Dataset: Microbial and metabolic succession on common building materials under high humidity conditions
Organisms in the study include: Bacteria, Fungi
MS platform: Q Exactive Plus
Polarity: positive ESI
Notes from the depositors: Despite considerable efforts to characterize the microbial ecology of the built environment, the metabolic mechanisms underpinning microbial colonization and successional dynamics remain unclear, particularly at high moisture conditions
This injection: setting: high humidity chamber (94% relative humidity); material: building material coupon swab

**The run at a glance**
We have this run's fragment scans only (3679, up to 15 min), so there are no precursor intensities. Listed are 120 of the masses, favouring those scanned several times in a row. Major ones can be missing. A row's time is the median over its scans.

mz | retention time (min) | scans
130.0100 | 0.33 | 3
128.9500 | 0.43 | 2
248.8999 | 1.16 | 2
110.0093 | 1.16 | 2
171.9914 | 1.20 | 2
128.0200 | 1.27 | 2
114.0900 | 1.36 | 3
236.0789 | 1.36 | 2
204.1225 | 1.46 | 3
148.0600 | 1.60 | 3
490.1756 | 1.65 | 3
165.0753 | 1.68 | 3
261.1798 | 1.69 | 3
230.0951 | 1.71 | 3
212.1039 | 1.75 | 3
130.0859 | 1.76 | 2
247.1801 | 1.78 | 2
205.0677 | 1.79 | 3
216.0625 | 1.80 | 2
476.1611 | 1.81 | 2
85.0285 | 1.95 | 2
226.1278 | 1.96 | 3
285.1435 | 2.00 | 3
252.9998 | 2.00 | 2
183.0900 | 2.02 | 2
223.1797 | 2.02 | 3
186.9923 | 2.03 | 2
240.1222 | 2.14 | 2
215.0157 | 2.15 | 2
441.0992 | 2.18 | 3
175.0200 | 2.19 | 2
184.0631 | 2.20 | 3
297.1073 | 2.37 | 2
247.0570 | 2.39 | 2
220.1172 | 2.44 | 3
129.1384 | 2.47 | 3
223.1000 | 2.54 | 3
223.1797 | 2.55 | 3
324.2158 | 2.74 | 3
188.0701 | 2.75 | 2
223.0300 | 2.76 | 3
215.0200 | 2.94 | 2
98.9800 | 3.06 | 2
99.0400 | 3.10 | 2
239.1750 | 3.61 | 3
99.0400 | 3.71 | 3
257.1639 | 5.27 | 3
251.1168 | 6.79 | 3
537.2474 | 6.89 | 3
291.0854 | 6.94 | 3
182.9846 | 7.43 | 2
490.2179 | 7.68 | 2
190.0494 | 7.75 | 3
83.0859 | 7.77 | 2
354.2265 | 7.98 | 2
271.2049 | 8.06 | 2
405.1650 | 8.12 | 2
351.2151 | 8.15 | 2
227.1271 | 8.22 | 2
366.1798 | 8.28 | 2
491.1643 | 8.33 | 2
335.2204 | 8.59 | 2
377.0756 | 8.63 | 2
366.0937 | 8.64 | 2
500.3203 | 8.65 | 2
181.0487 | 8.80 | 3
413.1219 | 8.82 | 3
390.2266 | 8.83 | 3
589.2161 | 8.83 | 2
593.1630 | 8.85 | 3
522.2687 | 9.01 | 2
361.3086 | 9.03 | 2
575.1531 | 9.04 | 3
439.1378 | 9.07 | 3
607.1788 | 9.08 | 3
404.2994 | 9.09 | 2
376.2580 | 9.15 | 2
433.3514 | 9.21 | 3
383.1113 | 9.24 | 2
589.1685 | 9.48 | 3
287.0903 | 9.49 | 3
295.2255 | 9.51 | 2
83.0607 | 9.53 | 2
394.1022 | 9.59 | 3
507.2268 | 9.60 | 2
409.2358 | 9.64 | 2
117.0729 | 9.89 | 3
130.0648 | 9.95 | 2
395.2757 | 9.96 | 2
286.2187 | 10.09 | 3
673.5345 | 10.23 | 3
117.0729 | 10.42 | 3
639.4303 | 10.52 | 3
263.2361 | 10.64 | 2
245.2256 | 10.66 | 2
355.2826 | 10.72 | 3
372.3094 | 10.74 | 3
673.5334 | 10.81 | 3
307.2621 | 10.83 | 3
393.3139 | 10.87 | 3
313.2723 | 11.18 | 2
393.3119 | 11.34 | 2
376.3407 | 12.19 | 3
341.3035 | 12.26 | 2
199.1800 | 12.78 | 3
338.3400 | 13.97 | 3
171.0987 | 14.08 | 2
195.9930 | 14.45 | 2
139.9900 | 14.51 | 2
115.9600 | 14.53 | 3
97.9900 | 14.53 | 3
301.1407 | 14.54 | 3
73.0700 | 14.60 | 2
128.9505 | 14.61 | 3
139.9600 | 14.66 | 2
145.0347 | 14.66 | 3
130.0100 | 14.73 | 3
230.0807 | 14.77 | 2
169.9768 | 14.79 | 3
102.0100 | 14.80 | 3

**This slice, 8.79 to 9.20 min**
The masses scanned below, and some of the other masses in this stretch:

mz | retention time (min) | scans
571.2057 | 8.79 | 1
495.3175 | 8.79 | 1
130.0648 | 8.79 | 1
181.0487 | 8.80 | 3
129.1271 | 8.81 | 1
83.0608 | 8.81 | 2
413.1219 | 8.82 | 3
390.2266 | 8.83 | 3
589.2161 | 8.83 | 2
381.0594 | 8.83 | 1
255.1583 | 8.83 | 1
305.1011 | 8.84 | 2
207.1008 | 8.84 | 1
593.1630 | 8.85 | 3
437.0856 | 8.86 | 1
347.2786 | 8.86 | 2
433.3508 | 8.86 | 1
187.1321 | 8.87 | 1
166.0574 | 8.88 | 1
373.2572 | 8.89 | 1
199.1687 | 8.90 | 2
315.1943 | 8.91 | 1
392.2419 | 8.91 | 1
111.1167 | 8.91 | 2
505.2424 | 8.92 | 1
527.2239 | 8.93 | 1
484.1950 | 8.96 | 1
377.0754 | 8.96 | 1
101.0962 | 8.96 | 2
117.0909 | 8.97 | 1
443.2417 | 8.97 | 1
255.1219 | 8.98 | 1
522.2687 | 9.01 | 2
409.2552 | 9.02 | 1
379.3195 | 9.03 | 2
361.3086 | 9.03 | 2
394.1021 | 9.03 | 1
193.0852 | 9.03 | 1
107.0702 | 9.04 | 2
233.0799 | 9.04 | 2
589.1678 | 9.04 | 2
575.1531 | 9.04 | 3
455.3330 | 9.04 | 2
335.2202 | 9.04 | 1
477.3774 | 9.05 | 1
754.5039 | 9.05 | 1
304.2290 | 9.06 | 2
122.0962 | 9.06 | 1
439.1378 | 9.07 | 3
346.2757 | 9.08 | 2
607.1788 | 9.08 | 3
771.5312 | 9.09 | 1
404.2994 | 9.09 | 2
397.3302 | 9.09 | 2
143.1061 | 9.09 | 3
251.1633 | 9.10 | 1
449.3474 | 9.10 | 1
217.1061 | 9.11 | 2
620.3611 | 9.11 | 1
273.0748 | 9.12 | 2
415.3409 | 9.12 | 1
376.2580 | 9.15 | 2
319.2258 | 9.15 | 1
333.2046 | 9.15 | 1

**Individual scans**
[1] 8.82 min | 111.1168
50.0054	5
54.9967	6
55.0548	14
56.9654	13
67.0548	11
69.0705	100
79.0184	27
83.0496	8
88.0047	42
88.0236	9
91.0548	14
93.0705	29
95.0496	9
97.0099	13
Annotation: Losses from the precursor: C3H6 to 69.0705, C4H8 to 55.0548. Composition C8H15+; not identified further. Possibly formed in the source.

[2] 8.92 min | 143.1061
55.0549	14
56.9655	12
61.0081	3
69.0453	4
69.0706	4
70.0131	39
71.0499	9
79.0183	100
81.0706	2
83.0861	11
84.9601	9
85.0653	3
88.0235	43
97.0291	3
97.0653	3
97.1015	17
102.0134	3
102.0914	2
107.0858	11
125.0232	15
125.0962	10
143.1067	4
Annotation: Losses from the precursor: H2O to 125.0962, 2 H2O to 107.0858, CH2O2 to 97.1015, C2H4O2 to 83.0861. Fragments: 125.0962 C8H13O+, 107.0858 C8H11+, 97.1015 C7H13+, 83.0861 C6H11+, 71.0499 C4H7O+, 55.0549 C4H7+. Ion C8H15O2+, likely [M+H]+ of C8H14O2; structure open. Some main peaks are unassigned, so the spectrum may be mixed.

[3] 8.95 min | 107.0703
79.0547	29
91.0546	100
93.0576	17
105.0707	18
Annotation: Composition C4H11O3+; not identified further. A better scan would help confirm this. Some main peaks are unassigned, so the spectrum may be mixed.

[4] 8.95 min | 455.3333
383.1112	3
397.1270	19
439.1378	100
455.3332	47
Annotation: Tentative composition C24H48NaO6+. Another ion of the same compound would help confirm this. Some main peaks are unassigned, so the spectrum may be mixed.

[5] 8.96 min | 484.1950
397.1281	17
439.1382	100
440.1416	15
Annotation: Losses from the precursor: C2H7N to 439.1382. Candidate ion formulas, none certain: C26H30NO8+, score 0.72.

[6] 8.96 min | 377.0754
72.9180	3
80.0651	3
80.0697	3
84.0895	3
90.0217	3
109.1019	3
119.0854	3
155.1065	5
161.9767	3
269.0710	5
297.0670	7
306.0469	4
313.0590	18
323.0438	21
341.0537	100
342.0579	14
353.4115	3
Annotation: Losses from the precursor: 3 H2O to 323.0438. Candidate ion formulas, none certain: C18H15F2N2O3S+, score 0.09.

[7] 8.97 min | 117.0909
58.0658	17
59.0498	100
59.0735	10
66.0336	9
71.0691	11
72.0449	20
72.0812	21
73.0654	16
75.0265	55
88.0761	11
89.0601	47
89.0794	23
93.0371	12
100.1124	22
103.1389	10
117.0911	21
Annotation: Losses from the precursor: C2H4 to 89.0601. Fragment formulas: 89.0601 C4H9O2+, 73.0654 C4H9O+, 59.0498 C3H7O+. Tentative composition C6H13O2+. Some main peaks are unassigned, so the spectrum may be mixed.

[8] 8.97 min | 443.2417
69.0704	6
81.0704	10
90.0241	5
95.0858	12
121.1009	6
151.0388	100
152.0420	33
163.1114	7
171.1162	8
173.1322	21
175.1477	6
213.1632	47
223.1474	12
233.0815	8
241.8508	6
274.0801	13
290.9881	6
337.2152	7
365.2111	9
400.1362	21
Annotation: Fragments: 213.1632 C16H21+, 151.0388 C8H7O3+. [M+H]+ of C26H34O6, probably Cinobufagin, CC(=O)OC1C(c2ccc(=O)oc2)C2(C)CCC3C(CCC4CC(O)CCC43C)C23OC13. Class: Steroids and steroid derivatives.
Structure candidates for C26H34O6 [M+H]+, most likely first:
  Cinobufagin, CC(=O)OC1C(c2ccc(=O)oc2)C2(C)CCC3C(CCC4CC(O)CCC43C)C23OC13 0.87
  CC(=O)OC1CCC2(C)C(CCC3C2CCC2(C)C(c4ccc(=O)oc4)C(O)C4OC342)C1 0.04
  something else 0.09

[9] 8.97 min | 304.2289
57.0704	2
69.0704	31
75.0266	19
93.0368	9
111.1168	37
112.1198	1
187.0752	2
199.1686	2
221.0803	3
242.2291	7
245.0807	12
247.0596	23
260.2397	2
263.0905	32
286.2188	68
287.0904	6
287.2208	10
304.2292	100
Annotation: Losses from the precursor: H2O to 286.2188. By mass alone: 111.1168 C8H15+, 69.0704 C5H9+.

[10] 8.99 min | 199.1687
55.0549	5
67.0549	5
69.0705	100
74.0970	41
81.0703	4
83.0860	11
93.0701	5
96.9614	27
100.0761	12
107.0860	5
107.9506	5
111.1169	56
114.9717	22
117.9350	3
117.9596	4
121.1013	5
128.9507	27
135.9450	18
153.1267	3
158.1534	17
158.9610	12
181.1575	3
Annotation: Composition C12H23O2+; not identified further. A better scan would help confirm this.

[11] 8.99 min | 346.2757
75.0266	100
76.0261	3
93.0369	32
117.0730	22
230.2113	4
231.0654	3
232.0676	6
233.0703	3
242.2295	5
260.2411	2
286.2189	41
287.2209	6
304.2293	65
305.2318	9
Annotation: Losses from the precursor: C3H6 to 304.2293. Candidate ion formulas, none certain: C19H40NO2S+, score 0.11.

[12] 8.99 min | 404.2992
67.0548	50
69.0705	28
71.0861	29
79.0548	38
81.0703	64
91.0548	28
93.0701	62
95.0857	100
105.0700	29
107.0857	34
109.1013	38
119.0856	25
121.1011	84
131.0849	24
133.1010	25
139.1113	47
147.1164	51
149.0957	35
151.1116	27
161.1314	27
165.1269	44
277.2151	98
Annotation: A weak lead: MG 18:2;O2, C21H38O6, [M+NH4]+.

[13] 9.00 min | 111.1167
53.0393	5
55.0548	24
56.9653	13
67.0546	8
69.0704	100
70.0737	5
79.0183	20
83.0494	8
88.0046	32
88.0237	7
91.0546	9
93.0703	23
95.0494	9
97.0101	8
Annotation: Fragment formulas: 69.0704 C5H9+, 67.0546 C5H7+, 55.0548 C4H7+, 53.0393 C4H5+. Composition C8H15+; not identified further.

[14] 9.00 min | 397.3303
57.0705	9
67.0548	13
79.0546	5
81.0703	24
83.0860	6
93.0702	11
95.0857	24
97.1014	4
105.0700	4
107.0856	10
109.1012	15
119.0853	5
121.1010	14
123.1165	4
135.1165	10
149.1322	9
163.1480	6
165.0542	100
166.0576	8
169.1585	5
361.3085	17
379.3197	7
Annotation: Fragment formulas: 361.3085 C24H41O2+, 121.1010 C9H13+, 109.1012 C8H13+, 95.0857 C7H11+, 81.0703 C6H9+, 67.0548 C5H7+. Composition C24H45O4+; not identified further.

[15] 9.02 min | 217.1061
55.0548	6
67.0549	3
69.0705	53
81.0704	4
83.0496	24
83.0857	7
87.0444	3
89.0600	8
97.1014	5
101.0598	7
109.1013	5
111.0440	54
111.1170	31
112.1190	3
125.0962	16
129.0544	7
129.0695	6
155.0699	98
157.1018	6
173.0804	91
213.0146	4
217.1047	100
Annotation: By mass alone: 125.0962 C8H13O+, 111.1170 C8H15+, 111.0440 C6H7O2+, 83.0496 C5H7O+, 69.0705 C5H9+. Candidate ion formulas, none certain: C10H17O5+, score 0.88. If right, neutral C10H16O5, [M+H]+.

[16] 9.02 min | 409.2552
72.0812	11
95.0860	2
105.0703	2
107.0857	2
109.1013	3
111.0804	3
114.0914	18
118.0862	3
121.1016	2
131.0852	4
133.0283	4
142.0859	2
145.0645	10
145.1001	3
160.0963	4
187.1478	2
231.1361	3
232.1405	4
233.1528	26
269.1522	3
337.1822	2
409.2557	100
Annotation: Elutes with scan 12, and together they fit one molecule, C21H38O6, as [M+NH4]+ there and [M+Na]+ here. So this ion is probably C21H38NaO6+.

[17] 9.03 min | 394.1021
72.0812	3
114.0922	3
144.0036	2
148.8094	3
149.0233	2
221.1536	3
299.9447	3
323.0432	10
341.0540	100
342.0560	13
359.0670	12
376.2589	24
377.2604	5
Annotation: Losses from the precursor: H2O + NH3 to 359.0670. Candidate ion formulas, none certain: C20H16N3O6+, score 0.45.

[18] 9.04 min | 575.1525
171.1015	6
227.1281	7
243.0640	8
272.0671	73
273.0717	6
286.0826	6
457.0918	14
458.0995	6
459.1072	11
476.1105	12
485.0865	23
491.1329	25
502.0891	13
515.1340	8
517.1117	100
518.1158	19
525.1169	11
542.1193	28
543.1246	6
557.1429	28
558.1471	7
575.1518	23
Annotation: Losses from the precursor: H2O to 557.1429. [M+H]+ of C31H26O11; a weak lead is Aurasperone F, COc1cc(OC)c2c(O)c3c(=O)cc(C)oc3c(-c3c(O)cc4cc5c(c(O)c4c3OC)C(=O)CC(C)(O)O5)c2c1 or something close to it. Class: Naphthopyrans.
Structure candidates for C31H26O11 [M+H]+, most likely first:
  Aurasperone F, COc1cc(OC)c2c(O)c3c(=O)cc(C)oc3c(-c3c(O)cc4cc5c(c(O)c4c3OC)C(=O)CC(C)(O)O5)c2c1 0.05
  Nigerasperone C, COc1cc(OC)c2c(O)c3c(c(-c4c(OC)c5c(O)c6c(O)cc(C)oc6cc5cc4=O)c2c1)OC(C)(O)CC3=O 0.04
  COc1cc(OC)c2c(O)c3c(c(-c4c(O)cc5cc(O)c6c(=O)cc(C)oc6c5c4OC)c2c1)OC(C)(O)CC3=O 0.04
  something else 0.87

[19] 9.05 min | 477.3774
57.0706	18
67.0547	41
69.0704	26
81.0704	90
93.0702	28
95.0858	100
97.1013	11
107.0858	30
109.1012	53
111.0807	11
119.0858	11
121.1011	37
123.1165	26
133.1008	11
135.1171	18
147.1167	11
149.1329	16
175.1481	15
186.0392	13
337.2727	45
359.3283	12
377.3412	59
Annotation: Ion C26H53O7+, likely [M+H]+ of C26H52O7; structure open. A better scan would help confirm this.

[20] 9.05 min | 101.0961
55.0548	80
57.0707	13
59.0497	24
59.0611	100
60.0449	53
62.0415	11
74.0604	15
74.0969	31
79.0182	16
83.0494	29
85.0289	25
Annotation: Losses from the precursor: C3H6 to 59.0497, C2H6O to 55.0548. Ion C6H13O+, likely [M+H]+ of C6H12O; structure open.

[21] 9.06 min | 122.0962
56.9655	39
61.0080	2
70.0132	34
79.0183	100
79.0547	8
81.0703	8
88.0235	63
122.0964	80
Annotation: Composition C8H12N+; not identified further. A better scan would help confirm this. Some main peaks are unassigned, so the spectrum may be mixed.

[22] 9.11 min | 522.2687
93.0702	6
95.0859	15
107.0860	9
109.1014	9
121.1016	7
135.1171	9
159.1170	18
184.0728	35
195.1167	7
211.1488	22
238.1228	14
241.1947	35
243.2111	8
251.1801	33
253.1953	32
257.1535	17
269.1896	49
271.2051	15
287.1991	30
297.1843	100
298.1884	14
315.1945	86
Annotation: By mass alone: 159.1170 C12H15+, 135.1171 C10H15+, 109.1014 C8H13+, 107.0860 C8H11+, 95.0859 C7H11+. Candidate ion formulas, none certain: C27H40NO9+, score 0.82. If right, neutral C27H36O9, [M+NH4]+.

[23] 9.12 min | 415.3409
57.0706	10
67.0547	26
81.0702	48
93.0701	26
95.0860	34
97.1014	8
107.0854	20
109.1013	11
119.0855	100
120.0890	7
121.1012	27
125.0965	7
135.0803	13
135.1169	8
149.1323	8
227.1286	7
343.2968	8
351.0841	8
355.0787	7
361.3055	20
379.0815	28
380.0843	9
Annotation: Ion C24H47O5+, likely [M+H]+ of C24H46O5; structure open.

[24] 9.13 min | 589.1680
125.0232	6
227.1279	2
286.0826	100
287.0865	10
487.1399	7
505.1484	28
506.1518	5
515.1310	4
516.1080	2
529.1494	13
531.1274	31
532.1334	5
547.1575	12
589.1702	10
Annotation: Losses from the precursor: C2H2O to 547.1575, C2H4O2 to 529.1494. Ion C32H29O11+, likely [M+H]+ of C32H28O11; structure open. Class: Naphthopyrans.
Structure candidates for C32H28O11 [M+H]+, most likely first:
  Aurasperone E, COc1cc(OC)c2c(O)c3c(=O)cc(C)oc3c(-c3c(OC)cc4cc5c(c(O)c4c3OC)C(=O)CC(C)(O)O5)c2c1 0.07
  Rubasperone F, COc1cc(OC)c2c(O)c3c(=O)cc(C)oc3c(-c3c(OC)cc(OC)c4c(O)c5c(cc34)OC(C)(O)CC5=O)c2c1 0.04
  2-hydroxydihydronigerone, COc1cc(OC)c2c(O)c3c(c(-c4c5cc(OC)cc(OC)c5c(O)c5c(=O)cc(C)oc45)c2c1)OC(C)(O)CC3=O 0.03
  something else 0.86

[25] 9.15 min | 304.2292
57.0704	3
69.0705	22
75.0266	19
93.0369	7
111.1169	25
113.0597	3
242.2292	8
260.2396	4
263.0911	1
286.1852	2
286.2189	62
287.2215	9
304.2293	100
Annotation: Losses from the precursor: H2O to 286.2189. Candidate ion formulas, none certain: C16H34NO2S+, score 0.59. If right, neutral C16H33NO2S, [M+H]+. Under C16H34NO2S+: assigned product ions: 286.2189 C16H32NOS+, 111.1169 C8H15+, 69.0705 C5H9+.

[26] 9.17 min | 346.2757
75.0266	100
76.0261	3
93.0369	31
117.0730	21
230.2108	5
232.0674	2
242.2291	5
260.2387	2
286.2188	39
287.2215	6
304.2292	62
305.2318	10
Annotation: Losses from the precursor: C3H6 to 304.2292. Candidate ion formulas, none certain: C19H40NO2S+, score 0.14.

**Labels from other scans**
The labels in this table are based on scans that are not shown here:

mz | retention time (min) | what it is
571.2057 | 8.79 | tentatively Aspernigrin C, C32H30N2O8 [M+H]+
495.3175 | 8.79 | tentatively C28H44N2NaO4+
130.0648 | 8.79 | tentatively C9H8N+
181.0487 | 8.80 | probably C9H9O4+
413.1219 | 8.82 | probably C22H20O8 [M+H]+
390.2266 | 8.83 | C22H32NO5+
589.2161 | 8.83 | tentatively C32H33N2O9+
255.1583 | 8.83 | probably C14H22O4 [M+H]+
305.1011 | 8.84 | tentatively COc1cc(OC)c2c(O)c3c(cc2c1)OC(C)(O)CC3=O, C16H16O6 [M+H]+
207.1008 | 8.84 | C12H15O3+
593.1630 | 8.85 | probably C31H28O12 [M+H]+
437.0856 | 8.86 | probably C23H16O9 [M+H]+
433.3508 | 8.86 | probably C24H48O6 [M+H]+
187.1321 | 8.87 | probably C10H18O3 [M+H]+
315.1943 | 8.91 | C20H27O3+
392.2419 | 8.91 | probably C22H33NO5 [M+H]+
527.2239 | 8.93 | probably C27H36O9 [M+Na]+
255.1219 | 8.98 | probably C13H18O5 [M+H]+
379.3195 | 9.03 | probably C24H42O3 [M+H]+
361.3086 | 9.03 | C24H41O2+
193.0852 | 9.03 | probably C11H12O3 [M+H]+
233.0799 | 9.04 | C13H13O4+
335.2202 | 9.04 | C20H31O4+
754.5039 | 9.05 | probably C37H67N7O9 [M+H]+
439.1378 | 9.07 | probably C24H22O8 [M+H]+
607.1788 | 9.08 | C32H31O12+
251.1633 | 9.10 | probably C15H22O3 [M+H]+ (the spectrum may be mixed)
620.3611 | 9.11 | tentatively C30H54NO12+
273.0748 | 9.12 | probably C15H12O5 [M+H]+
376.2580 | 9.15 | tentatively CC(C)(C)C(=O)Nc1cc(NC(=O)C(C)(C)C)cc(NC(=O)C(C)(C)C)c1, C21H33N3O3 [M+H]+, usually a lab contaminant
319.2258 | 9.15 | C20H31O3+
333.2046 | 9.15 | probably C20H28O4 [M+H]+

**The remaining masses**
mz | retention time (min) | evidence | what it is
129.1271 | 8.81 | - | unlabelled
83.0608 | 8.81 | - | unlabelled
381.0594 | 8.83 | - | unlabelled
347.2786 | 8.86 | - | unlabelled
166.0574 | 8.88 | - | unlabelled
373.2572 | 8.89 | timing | probably [2M+H]+ of the molecule that gives 187.1321 (C10H18O3)
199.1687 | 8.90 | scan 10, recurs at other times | probably C12H23O2+ (perhaps background, or a peak's tail)
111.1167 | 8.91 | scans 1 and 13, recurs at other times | probably C8H15+ (perhaps background, or a peak's tail)
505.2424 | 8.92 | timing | probably [M+H]+ of the molecule that gives 527.2239 (C27H36O9)
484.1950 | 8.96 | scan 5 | unlabelled
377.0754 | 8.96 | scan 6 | unlabelled
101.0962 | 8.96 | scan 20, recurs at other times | probably C6H12O [M+H]+ (perhaps background, or a peak's tail)
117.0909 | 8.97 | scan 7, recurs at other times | tentatively C6H13O2+ (the spectrum may be mixed) (perhaps background, or a peak's tail)
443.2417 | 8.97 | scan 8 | likely Cinobufagin, C26H34O6 [M+H]+
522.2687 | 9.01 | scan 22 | unlabelled
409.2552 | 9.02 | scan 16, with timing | probably [M+Na]+ of the molecule that gives 404.2994 (tentatively MG 18:2;O2)
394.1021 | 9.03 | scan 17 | unlabelled
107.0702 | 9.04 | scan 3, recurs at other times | probably C4H11O3+ (the spectrum may be mixed) (perhaps background, or a peak's tail)
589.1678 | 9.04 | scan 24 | probably C32H28O11 [M+H]+
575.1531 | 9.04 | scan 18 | tentatively Aurasperone F or an isomer, C31H26O11 [M+H]+
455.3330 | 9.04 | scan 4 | tentatively C24H48NaO6+ (the spectrum may be mixed)
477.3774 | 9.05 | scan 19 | probably C26H52O7 [M+H]+
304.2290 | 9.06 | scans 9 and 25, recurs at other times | unlabelled (perhaps background, or a peak's tail)
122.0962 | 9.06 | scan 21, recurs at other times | probably C8H12N+ (the spectrum may be mixed) (perhaps background, or a peak's tail)
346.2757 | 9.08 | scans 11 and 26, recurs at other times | unlabelled (perhaps background, or a peak's tail)
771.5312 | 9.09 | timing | probably [M+NH4]+ of the molecule that gives 754.5039 (C37H67N7O9)
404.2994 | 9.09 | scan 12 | tentatively MG 18:2;O2, C21H38O6 [M+NH4]+
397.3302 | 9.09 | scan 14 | C24H45O4+
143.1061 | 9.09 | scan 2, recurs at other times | probably C8H14O2 [M+H]+ (the spectrum may be mixed) (perhaps background, or a peak's tail)
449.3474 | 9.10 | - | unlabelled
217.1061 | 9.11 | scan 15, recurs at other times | unlabelled (perhaps background, or a peak's tail)
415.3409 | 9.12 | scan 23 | probably C24H46O5 [M+H]+

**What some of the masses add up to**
- At 8.87 min, 2 masses probably come from one molecule, C10H18O3: 187.1321 [M+H]+ and 373.2572 [2M+H]+.
- At 8.93 min, 2 masses probably come from one molecule, C27H36O9: 527.2239 [M+Na]+ and 505.2424 [M+H]+.
- At 9.05 min, 2 masses probably come from one molecule, C37H67N7O9: 754.5039 [M+H]+ and 771.5312 [M+NH4]+.
- At 9.09 min, 2 masses probably come from one molecule, tentatively MG 18:2;O2 (C21H38O6): 404.2994 [M+NH4]+ and 409.2552 [M+Na]+.